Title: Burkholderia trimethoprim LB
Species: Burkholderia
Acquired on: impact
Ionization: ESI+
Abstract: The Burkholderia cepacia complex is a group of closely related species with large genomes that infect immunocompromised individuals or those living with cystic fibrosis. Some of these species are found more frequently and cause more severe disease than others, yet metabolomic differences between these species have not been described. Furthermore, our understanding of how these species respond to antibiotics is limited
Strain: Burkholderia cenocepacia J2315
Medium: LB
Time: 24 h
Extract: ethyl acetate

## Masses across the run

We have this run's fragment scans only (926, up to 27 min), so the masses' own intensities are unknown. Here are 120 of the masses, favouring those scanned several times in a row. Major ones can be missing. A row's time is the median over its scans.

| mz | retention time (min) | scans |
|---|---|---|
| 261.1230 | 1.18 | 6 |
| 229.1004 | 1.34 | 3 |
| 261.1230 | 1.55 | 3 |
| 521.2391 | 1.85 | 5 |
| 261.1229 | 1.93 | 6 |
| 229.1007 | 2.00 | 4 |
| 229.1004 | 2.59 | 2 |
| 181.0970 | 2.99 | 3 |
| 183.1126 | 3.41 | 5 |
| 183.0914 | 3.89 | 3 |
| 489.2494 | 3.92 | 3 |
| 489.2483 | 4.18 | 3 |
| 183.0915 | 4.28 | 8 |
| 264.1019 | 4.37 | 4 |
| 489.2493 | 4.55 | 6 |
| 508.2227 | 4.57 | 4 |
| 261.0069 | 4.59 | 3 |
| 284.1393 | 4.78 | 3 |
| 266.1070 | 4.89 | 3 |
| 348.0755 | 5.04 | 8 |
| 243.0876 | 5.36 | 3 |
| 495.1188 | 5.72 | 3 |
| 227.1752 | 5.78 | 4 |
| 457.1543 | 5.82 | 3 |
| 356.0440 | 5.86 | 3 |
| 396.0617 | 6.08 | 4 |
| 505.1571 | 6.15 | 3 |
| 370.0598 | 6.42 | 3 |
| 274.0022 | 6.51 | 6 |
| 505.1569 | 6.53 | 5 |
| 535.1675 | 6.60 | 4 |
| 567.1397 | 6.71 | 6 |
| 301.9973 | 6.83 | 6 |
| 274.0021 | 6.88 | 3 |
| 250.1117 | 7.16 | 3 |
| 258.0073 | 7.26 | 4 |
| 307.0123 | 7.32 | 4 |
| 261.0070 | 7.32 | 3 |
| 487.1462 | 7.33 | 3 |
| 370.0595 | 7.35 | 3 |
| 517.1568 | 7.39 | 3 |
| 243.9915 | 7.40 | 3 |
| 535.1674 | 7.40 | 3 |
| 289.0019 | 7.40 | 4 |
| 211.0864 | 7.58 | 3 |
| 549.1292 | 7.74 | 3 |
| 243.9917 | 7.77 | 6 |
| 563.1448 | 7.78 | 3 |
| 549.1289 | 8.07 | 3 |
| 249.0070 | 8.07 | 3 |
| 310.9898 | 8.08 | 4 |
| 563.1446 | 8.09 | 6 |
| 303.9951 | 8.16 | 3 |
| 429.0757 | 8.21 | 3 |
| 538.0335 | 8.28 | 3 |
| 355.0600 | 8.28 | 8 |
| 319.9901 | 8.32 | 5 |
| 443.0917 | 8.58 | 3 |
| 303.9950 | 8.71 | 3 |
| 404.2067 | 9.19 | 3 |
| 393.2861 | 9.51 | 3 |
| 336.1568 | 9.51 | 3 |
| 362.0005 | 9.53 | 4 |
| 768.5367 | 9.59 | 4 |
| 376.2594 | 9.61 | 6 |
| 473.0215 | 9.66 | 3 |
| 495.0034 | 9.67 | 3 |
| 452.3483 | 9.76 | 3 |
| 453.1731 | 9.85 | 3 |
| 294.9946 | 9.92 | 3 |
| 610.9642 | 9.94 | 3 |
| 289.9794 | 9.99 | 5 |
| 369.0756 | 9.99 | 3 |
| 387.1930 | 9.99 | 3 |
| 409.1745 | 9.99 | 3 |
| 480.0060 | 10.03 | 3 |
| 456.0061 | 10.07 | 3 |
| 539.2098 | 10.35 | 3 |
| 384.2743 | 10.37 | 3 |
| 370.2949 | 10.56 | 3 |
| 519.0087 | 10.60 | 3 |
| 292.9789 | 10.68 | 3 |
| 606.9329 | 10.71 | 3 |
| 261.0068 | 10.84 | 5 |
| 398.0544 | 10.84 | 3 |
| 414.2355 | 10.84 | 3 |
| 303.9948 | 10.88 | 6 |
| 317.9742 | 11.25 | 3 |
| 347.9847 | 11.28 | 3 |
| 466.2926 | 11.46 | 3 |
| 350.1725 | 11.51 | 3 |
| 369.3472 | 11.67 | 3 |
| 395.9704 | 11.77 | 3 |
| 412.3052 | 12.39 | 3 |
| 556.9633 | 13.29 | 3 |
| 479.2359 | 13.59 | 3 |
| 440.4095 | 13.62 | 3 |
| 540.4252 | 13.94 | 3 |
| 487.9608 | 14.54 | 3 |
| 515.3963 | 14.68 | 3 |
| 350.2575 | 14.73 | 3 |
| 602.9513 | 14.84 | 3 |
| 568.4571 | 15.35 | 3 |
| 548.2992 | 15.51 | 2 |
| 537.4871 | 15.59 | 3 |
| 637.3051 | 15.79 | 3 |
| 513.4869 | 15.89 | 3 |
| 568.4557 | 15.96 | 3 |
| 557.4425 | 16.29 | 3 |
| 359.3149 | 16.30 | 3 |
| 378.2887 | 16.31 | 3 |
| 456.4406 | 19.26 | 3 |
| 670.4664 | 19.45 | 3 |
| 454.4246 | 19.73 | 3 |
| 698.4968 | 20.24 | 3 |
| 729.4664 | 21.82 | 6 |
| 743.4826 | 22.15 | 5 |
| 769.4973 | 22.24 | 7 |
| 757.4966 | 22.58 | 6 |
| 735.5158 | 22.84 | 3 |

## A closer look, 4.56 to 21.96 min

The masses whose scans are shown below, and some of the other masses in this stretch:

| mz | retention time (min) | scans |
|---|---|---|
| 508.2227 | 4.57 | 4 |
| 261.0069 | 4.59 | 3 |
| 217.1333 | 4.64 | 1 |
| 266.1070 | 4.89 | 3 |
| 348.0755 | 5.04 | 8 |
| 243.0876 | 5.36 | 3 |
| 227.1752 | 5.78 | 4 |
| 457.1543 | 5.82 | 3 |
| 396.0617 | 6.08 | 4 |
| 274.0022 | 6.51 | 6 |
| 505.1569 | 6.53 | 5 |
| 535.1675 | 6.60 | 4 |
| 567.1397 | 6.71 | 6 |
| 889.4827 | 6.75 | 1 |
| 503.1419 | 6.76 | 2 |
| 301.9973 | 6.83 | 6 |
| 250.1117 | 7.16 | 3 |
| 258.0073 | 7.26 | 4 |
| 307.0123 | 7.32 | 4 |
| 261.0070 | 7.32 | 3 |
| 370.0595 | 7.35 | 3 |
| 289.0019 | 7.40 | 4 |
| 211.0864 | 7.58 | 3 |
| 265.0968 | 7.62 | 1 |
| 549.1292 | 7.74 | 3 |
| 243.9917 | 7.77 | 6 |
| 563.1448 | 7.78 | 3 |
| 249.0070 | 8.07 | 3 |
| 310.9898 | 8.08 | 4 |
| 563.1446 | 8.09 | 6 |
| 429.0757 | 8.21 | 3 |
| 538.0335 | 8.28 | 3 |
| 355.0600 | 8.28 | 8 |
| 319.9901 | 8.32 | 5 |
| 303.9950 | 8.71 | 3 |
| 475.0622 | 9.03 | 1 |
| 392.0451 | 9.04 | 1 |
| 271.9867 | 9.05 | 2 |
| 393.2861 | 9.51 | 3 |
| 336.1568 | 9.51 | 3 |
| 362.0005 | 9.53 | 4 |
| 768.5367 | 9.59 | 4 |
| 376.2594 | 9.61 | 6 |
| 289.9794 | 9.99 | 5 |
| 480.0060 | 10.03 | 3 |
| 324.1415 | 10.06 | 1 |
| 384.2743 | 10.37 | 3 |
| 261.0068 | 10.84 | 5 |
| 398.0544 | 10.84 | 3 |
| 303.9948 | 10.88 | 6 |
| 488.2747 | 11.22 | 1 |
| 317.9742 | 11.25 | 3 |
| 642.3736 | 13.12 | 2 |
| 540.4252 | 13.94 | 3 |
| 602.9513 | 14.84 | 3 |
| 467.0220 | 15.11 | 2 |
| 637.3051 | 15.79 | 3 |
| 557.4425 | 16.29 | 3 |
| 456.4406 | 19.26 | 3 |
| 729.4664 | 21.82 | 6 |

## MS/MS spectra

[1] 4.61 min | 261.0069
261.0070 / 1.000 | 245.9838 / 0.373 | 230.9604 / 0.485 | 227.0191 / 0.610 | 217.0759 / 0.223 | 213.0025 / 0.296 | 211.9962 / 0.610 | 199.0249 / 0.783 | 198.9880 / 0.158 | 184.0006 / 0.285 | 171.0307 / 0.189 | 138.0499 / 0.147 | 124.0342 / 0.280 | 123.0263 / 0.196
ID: Likely formula C10H12O2S3 ([M+H]+, ion C10H13O2S3+). Confidence 1.00. Likely class: Organooxygen compounds.
Peak formulas, by exact mass: 123.0263: C7H7S+ (C3H6O2S2 lost); 124.0342: C7H8S+•; 138.0499: C8H10S+•; 184.0006: C8H8OS2+•; 198.9880: C8H7O2S2+ (C2H6S lost); 199.0249: C9H11OS2+ (CH2OS lost); 211.9962: C9H8O2S2+•; 227.0191: C10H11O2S2+ (H2S lost); 230.9604: C8H7O2S3+ (C2H6 lost); 245.9838: C9H10O2S3+•; 261.0070: C10H13O2S3+ (precursor)

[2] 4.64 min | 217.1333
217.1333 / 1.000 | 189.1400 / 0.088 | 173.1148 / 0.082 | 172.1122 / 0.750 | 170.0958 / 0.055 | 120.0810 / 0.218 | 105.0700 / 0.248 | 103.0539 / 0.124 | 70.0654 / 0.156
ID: Ion formula C13H17N2O+; adduct and structure open. Possibly formed in the source. Confidence 1.00.
Peak formulas, by exact mass: 70.0654: C4H8N+ (C9H9NO lost); 103.0539: C8H7+ (C5H10N2O lost); 105.0700: C8H9+ (C5H8N2O lost); 120.0810: C8H10N+ (C5H7NO lost); 170.0958: C12H12N+ (CH5NO lost); 172.1122: C12H14N+ (CH3NO lost); 217.1333: C13H17N2O+ (precursor)

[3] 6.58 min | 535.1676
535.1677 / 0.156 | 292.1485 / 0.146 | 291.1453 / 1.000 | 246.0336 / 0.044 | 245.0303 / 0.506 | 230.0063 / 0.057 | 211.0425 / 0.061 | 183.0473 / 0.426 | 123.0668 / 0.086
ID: Fragments with one fitting formula: 123.0668 C5H7N4+. Tentative formulas, best first: C24H31N4O6S2+, score 0.13.

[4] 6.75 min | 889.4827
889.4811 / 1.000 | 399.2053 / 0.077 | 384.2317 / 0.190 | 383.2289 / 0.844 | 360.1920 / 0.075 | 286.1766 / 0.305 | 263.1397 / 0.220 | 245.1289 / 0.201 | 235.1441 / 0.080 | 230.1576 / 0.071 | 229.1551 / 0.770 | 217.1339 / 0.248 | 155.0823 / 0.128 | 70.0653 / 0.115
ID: Tentatively CCC(C)C(NC(=O)C1CCCN1C(=O)CNC(=O)C1CCCN1C(=O)C(Cc1ccccc1)NC(=O)C1CCCN1C(=O)C(Cc1ccc(O)cc1)NC(=O)C(N)C(C)C)C(=O)O or a related isomer (C46H64N8O10, [M+H]+). Confidence 0.51.
Peak formulas, by exact mass: 70.0653: C4H8N+; 155.0823: C7H11N2O2+; 217.1339: C13H17N2O+; 229.1551: C11H21N2O3+; 235.1441: C13H19N2O2+; 245.1289: C14H17N2O2+; 263.1397: C14H19N2O3+; 889.4811: C46H65N8O10+ (precursor)
Candidates for C46H64N8O10 [M+H]+, with the chance of each: CCC(C)C(NC(=O)C1CCCN1C(=O)CNC(=O)C1CCCN1C(=O)C(Cc1ccccc1)NC(=O)C1CCCN1C(=O)C(Cc1ccc(O)cc1)NC(=O)C(N)C(C)C)C(=O)O (0.38); not listed (0.62)

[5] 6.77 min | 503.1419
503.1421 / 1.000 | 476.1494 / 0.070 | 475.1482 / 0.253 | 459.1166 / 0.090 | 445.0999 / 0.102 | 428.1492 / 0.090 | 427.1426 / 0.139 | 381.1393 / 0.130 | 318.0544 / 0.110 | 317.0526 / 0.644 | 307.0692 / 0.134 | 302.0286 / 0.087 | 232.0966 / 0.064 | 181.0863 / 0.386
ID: Likely formula C23H26N4O5S2 ([M+H]+, ion C23H27N4O5S2+). Confidence 0.71.
Peak formulas, by exact mass: 181.0863: C10H13O3+; 232.0966: C13H14NO3+; 317.0526: C14H13N4OS2+ (C9H14O4 lost); 427.1426: C21H23N4O4S+ (C2H4OS lost); 445.0999: C20H21N4O4S2+ (C3H6O lost); 475.1482: C22H27N4O4S2+ (CO lost); 503.1421: C23H27N4O5S2+ (precursor)

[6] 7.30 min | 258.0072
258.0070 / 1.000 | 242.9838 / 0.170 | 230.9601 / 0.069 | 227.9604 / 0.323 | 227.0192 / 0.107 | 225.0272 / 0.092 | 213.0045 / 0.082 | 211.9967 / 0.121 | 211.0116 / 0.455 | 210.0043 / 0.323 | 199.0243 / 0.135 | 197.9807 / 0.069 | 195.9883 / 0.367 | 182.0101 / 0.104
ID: Likely formula C10H11NOS3 ([M+H]+, ion C10H12NOS3+). Confidence 0.97.
Peak formulas, by exact mass: 182.0101: C8H8NS2+ (C2H4OS lost); 195.9883: C8H6NOS2+ (C2H6S lost); 199.0243: C9H11OS2+ (CHNS lost); 210.0043: C9H8NOS2+ (CH4S lost); 211.0116: C9H9NOS2+•; 225.0272: C10H11NOS2+•; 227.9604: C8H6NOS3+ (C2H6 lost); 242.9838: C9H9NOS3+•; 258.0070: C10H12NOS3+ (precursor)

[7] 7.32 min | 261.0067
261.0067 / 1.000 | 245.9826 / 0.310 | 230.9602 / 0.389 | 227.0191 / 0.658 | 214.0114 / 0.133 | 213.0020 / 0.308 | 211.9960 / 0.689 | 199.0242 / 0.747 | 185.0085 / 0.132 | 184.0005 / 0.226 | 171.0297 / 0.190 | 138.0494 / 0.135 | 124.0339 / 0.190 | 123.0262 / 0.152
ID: Likely formula C10H12O2S3 ([M+H]+, ion C10H13O2S3+). Confidence 1.00. Likely class: Organooxygen compounds.
Peak formulas, by exact mass: 123.0262: C7H7S+ (C3H6O2S2 lost); 124.0339: C7H8S+•; 138.0494: C8H10S+•; 171.0297: C8H11S2+ (C2H2O2S lost); 184.0005: C8H8OS2+•; 185.0085: C8H9OS2+ (C2H4OS lost); 199.0242: C9H11OS2+ (CH2OS lost); 211.9960: C9H8O2S2+•; 214.0114: C9H10O2S2+•; 227.0191: C10H11O2S2+ (H2S lost); 230.9602: C8H7O2S3+ (C2H6 lost); 261.0067: C10H13O2S3+ (precursor)

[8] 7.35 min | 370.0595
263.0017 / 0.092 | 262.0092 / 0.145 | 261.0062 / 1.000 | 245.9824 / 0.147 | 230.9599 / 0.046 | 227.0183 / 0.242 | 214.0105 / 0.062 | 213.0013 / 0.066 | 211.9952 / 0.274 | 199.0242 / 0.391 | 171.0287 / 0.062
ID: Tentative formulas, best first: C15H16NO8S+, score 0.24.

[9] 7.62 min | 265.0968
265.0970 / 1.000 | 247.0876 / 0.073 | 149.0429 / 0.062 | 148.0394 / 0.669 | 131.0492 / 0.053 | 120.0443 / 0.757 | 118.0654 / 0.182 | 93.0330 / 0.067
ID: Likely formula C16H12N2O2 ([M+H]+, ion C16H13N2O2+). Confidence 0.99.
Peak formulas, by exact mass: 93.0330: C6H5O+ (C10H8N2O lost); 118.0654: C8H8N+ (C8H5NO2 lost); 120.0443: C7H6NO+ (C9H7NO lost); 131.0492: C9H7O+ (C7H6N2O lost); 148.0394: C8H6NO2+ (C8H7N lost); 265.0970: C16H13N2O2+ (precursor)
Candidates for C16H12N2O2 [M+H]+, with the chance of each: O=C1Nc2ccccc2C(=O)N2c3ccccc3CC12 (0.45); 2-hydroxy-2-(1H-indol-3-yl)-1H-indol-3-one, O=C1c2ccccc2NC1(O)c1c[nH]c2ccccc12 (0.04); not listed (0.51)

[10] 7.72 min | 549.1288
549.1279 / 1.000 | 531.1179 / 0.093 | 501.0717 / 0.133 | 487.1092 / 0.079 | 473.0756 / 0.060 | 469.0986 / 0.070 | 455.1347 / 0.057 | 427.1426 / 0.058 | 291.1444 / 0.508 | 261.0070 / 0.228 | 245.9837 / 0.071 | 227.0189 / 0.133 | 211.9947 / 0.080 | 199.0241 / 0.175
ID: The ion is best explained as C24H18FN8O7+.
Peak formulas, by exact mass: 227.0189: C9H7O7+; 427.1426: C22H16FN8O+ (C2H2O6 lost); 469.0986: C22H13N8O5+ (C2H5FO2 lost); 473.0756: C21H10FN8O5+ (C3H8O2 lost); 487.1092: C22H15N8O6+ (C2H3FO lost); 531.1179: C24H16FN8O6+ (H2O lost); 549.1279: C24H18FN8O7+ (precursor)

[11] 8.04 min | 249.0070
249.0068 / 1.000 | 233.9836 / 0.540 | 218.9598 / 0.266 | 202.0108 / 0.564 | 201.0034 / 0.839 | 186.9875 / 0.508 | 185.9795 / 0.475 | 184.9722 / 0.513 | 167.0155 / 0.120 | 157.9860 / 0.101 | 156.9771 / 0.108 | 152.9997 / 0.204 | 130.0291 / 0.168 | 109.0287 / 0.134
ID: Likely formula C9H12O2S3 ([M+H]+, ion C9H13O2S3+). Confidence 1.00.
Peak formulas, by exact mass: 109.0287: C6H5O2+ (C3H8S3 lost); 152.9997: C7H5O2S+; 156.9771: C6H5OS2+ (C3H8OS lost); 157.9860: C6H6OS2+•; 167.0155: C8H7O2S+; 184.9722: C7H5O2S2+; 185.9795: C7H6O2S2+•; 186.9875: C7H7O2S2+ (C2H6S lost); 201.0034: C8H9O2S2+ (CH4S lost); 202.0108: C8H10O2S2+•; 218.9598: C7H7O2S3+ (C2H6 lost); 233.9836: C8H10O2S3+•; 249.0068: C9H13O2S3+ (precursor)

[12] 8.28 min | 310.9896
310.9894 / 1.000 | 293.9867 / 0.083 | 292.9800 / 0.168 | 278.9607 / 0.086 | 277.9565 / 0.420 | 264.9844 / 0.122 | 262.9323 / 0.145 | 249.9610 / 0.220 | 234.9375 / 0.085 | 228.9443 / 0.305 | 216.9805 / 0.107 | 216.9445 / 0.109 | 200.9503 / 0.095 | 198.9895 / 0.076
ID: Reads as inorganic or metal-containing ion. Confidence 0.80.

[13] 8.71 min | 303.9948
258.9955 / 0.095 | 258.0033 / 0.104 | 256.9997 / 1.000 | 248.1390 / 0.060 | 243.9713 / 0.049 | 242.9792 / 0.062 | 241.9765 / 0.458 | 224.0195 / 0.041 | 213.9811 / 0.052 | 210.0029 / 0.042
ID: Tentative formulas, best first: C12H12Cl2NO2S+, score 0.11.

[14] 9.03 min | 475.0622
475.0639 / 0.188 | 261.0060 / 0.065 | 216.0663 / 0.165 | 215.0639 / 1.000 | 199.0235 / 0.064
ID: Tentative formulas, best first: C20H15N2O12+, score 0.36; C12H21N4O12P2+, score 0.17.

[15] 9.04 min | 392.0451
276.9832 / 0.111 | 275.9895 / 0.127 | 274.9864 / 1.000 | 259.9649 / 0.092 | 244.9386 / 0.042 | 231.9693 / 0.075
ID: Reads as inorganic or metal-containing ion. Confidence 0.80.

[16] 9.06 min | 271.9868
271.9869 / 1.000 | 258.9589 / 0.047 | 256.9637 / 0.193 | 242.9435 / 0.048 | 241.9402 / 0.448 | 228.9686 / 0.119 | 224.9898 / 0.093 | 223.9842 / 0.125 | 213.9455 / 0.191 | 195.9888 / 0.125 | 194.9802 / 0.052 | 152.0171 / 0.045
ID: Likely formula C10H9NO2S3 ([M+H]+, ion C10H10NO2S3+). Confidence 0.78.
Peak formulas, by exact mass: 152.0171: C7H6NOS+ (C3H4OS2 lost); 194.9802: C8H5NOS2+•; 195.9888: C8H6NOS2+ (C2H4OS lost); 213.9455: C7H4NOS3+ (C3H6O lost); 223.9842: C9H6NO2S2+ (CH4S lost); 228.9686: C8H7NOS3+•; 256.9637: C9H7NO2S3+•; 271.9869: C10H10NO2S3+ (precursor)
Candidates for C10H9NO2S3 [M+H]+, with the chance of each: CSC1=C(SC)C(=O)c2sc(C)nc2C1=O (in silico) (0.17); not listed (0.83)

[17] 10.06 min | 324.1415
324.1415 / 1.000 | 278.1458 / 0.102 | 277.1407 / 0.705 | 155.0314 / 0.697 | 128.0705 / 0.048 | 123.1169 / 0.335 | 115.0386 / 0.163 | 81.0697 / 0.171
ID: Likely formula C14H23NO6 ([M+Na]+, ion C14H23NNaO6+). Confidence 0.97. Likely class: Fatty Acyls.
Peak formulas, by exact mass: 81.0697: C6H9+; 115.0386: C5H7O3+; 123.1169: C9H15+; 128.0705: C6H10NO2+ (C8H13NaO4 lost); 155.0314: C5H8NaO4+ (C9H15NO2 lost); 324.1415: C14H23NNaO6+ (precursor)

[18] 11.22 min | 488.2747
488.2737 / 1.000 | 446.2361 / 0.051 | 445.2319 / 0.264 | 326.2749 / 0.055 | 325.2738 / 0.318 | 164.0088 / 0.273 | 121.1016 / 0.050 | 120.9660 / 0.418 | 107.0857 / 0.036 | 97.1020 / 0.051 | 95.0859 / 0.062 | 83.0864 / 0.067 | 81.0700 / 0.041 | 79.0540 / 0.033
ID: Ion formula C22H44NNaO7P+; adduct and structure open. Confidence 0.98. Likely class: Glycerophospholipids.
Peak formulas, by exact mass: 79.0540: C6H7+; 81.0700: C6H9+; 83.0864: C6H11+; 95.0859: C7H11+; 97.1020: C7H13+; 107.0857: C8H11+; 121.1016: C9H13+; 164.0088: C2H8NNaO4P+; 325.2738: C20H37O3+ (C2H7NNaO4P lost); 445.2319: C20H39NaO7P+ (C2H5N lost); 488.2737: C22H44NNaO7P+ (precursor)

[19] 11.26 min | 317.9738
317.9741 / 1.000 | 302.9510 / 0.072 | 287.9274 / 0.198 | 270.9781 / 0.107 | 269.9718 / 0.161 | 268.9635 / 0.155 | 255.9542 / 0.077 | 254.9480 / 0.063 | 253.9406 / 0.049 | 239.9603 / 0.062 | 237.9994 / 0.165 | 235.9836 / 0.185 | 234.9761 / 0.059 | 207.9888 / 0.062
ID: Reads as inorganic or metal-containing ion. Confidence 0.80.

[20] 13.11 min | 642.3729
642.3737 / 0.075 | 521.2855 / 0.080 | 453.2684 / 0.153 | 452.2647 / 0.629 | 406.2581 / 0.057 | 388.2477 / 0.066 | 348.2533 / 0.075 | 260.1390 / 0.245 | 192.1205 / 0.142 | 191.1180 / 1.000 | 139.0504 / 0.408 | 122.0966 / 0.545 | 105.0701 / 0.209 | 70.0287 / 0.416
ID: Fragments with one fitting formula: 139.0504 C6H7N2O2+, 122.0966 C8H12N+, 105.0701 C8H9+, 70.0287 C3H4NO+.

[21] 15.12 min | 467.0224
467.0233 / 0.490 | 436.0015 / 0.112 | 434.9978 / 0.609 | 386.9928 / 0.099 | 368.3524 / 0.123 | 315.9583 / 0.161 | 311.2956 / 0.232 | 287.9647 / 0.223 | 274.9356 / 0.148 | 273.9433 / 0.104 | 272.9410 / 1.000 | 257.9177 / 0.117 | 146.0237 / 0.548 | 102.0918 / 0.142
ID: Precursor loses CH4O to 434.9978. Tentative formulas, best first: C12H18N2NaO12P2+, score 0.57. The first would be C12H18N2O12P2 as [M+Na]+. Assuming C12H18N2NaO12P2+: fragment formulas: 434.9978 C11H14N2NaO11P2+, 287.9647 C3H9NNaO9P2+, 274.9356 C4H5O10P2+, 257.9177 CH3NNaO9P2+, 102.0918 C5H12NO+.

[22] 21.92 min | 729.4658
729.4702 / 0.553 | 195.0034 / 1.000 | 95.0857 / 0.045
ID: Likely formula C37H71O10P ([M+Na]+, ion C37H71NaO10P+). Confidence 1.00. Likely class: Glycerophospholipids.
Peak formulas, by exact mass: 95.0857: C7H11+; 195.0034: C3H9NaO6P+; 729.4702: C37H71NaO10P+ (precursor)

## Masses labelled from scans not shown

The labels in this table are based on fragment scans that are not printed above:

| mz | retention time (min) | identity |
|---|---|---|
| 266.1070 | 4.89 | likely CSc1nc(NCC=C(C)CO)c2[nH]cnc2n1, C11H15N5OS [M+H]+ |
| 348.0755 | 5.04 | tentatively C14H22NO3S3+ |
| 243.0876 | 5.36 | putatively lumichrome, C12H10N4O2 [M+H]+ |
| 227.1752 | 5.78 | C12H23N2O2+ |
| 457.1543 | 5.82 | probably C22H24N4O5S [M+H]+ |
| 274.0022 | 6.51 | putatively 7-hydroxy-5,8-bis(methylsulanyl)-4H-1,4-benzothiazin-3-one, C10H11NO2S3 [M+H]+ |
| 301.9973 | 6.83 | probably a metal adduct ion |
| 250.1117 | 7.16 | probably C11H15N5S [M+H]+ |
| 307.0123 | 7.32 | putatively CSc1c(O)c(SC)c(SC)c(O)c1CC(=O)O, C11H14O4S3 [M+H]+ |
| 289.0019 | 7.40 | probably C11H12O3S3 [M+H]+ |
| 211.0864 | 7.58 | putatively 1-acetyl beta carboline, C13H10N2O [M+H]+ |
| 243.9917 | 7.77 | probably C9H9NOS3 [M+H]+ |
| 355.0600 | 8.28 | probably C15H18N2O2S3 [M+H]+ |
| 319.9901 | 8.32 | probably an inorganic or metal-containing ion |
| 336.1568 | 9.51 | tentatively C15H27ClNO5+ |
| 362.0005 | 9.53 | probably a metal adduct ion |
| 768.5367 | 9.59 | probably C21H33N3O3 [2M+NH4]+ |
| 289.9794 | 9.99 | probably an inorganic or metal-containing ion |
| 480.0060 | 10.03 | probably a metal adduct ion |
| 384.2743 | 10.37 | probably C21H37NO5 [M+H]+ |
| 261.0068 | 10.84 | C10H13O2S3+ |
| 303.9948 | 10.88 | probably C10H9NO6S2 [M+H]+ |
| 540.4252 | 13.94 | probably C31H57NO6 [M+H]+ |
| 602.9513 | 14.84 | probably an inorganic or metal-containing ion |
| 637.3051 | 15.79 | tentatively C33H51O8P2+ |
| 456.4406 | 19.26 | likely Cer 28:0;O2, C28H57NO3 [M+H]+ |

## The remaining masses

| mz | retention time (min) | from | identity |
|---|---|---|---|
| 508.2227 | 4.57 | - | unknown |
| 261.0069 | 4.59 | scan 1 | probably C10H12O2S3 [M+H]+ |
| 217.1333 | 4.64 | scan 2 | C13H17N2O+ |
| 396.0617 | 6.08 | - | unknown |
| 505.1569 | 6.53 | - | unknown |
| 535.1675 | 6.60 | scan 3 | unknown |
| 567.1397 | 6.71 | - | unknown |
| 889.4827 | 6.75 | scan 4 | tentatively CCC(C)C(NC(=O)C1CCCN1C(=O)CNC(=O)C1CCCN1C(=O)C(Cc1ccccc1)NC(=O)C1CCCN1C(=O)C(Cc1ccc(O)cc1)NC(=O)C(N)C(C)C)C(=O)O or an isomer, C46H64N8O10 [M+H]+ |
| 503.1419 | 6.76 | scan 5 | probably C23H26N4O5S2 [M+H]+ |
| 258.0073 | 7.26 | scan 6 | probably C10H11NOS3 [M+H]+ |
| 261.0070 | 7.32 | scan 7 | probably C10H12O2S3 [M+H]+ |
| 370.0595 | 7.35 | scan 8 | unknown |
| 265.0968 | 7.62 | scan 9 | probably C16H12N2O2 [M+H]+ |
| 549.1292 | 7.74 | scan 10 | C24H18FN8O7+ |
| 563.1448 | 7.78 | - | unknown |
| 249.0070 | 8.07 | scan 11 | probably C9H12O2S3 [M+H]+ |
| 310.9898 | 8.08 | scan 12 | probably an inorganic or metal-containing ion |
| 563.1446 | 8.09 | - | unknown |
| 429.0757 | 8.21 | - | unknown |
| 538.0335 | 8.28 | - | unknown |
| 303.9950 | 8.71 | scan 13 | unknown |
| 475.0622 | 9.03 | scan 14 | unknown |
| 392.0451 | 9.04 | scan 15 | probably an inorganic or metal-containing ion |
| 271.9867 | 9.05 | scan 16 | probably C10H9NO2S3 [M+H]+ |
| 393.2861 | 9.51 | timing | probably [M+NH4]+ of the molecule that gives 768.5367 (C21H33N3O3) |
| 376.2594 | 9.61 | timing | probably [M+H]+ of the molecule that gives 768.5367 (C21H33N3O3) |
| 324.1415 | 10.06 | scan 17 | probably C14H23NO6 [M+Na]+ |
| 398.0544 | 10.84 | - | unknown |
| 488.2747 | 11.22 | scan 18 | C22H44NNaO7P+ |
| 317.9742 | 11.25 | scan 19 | probably an inorganic or metal-containing ion |
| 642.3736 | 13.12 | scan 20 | unknown |
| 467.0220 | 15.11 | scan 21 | unknown |
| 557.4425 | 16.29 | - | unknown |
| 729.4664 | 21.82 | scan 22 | probably C37H71O10P [M+Na]+ |

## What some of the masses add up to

- At 9.59 min, 3 masses probably come from one molecule, C21H33N3O3: 768.5367 [2M+NH4]+, 376.2594 [M+H]+ and 393.2861 [M+NH4]+.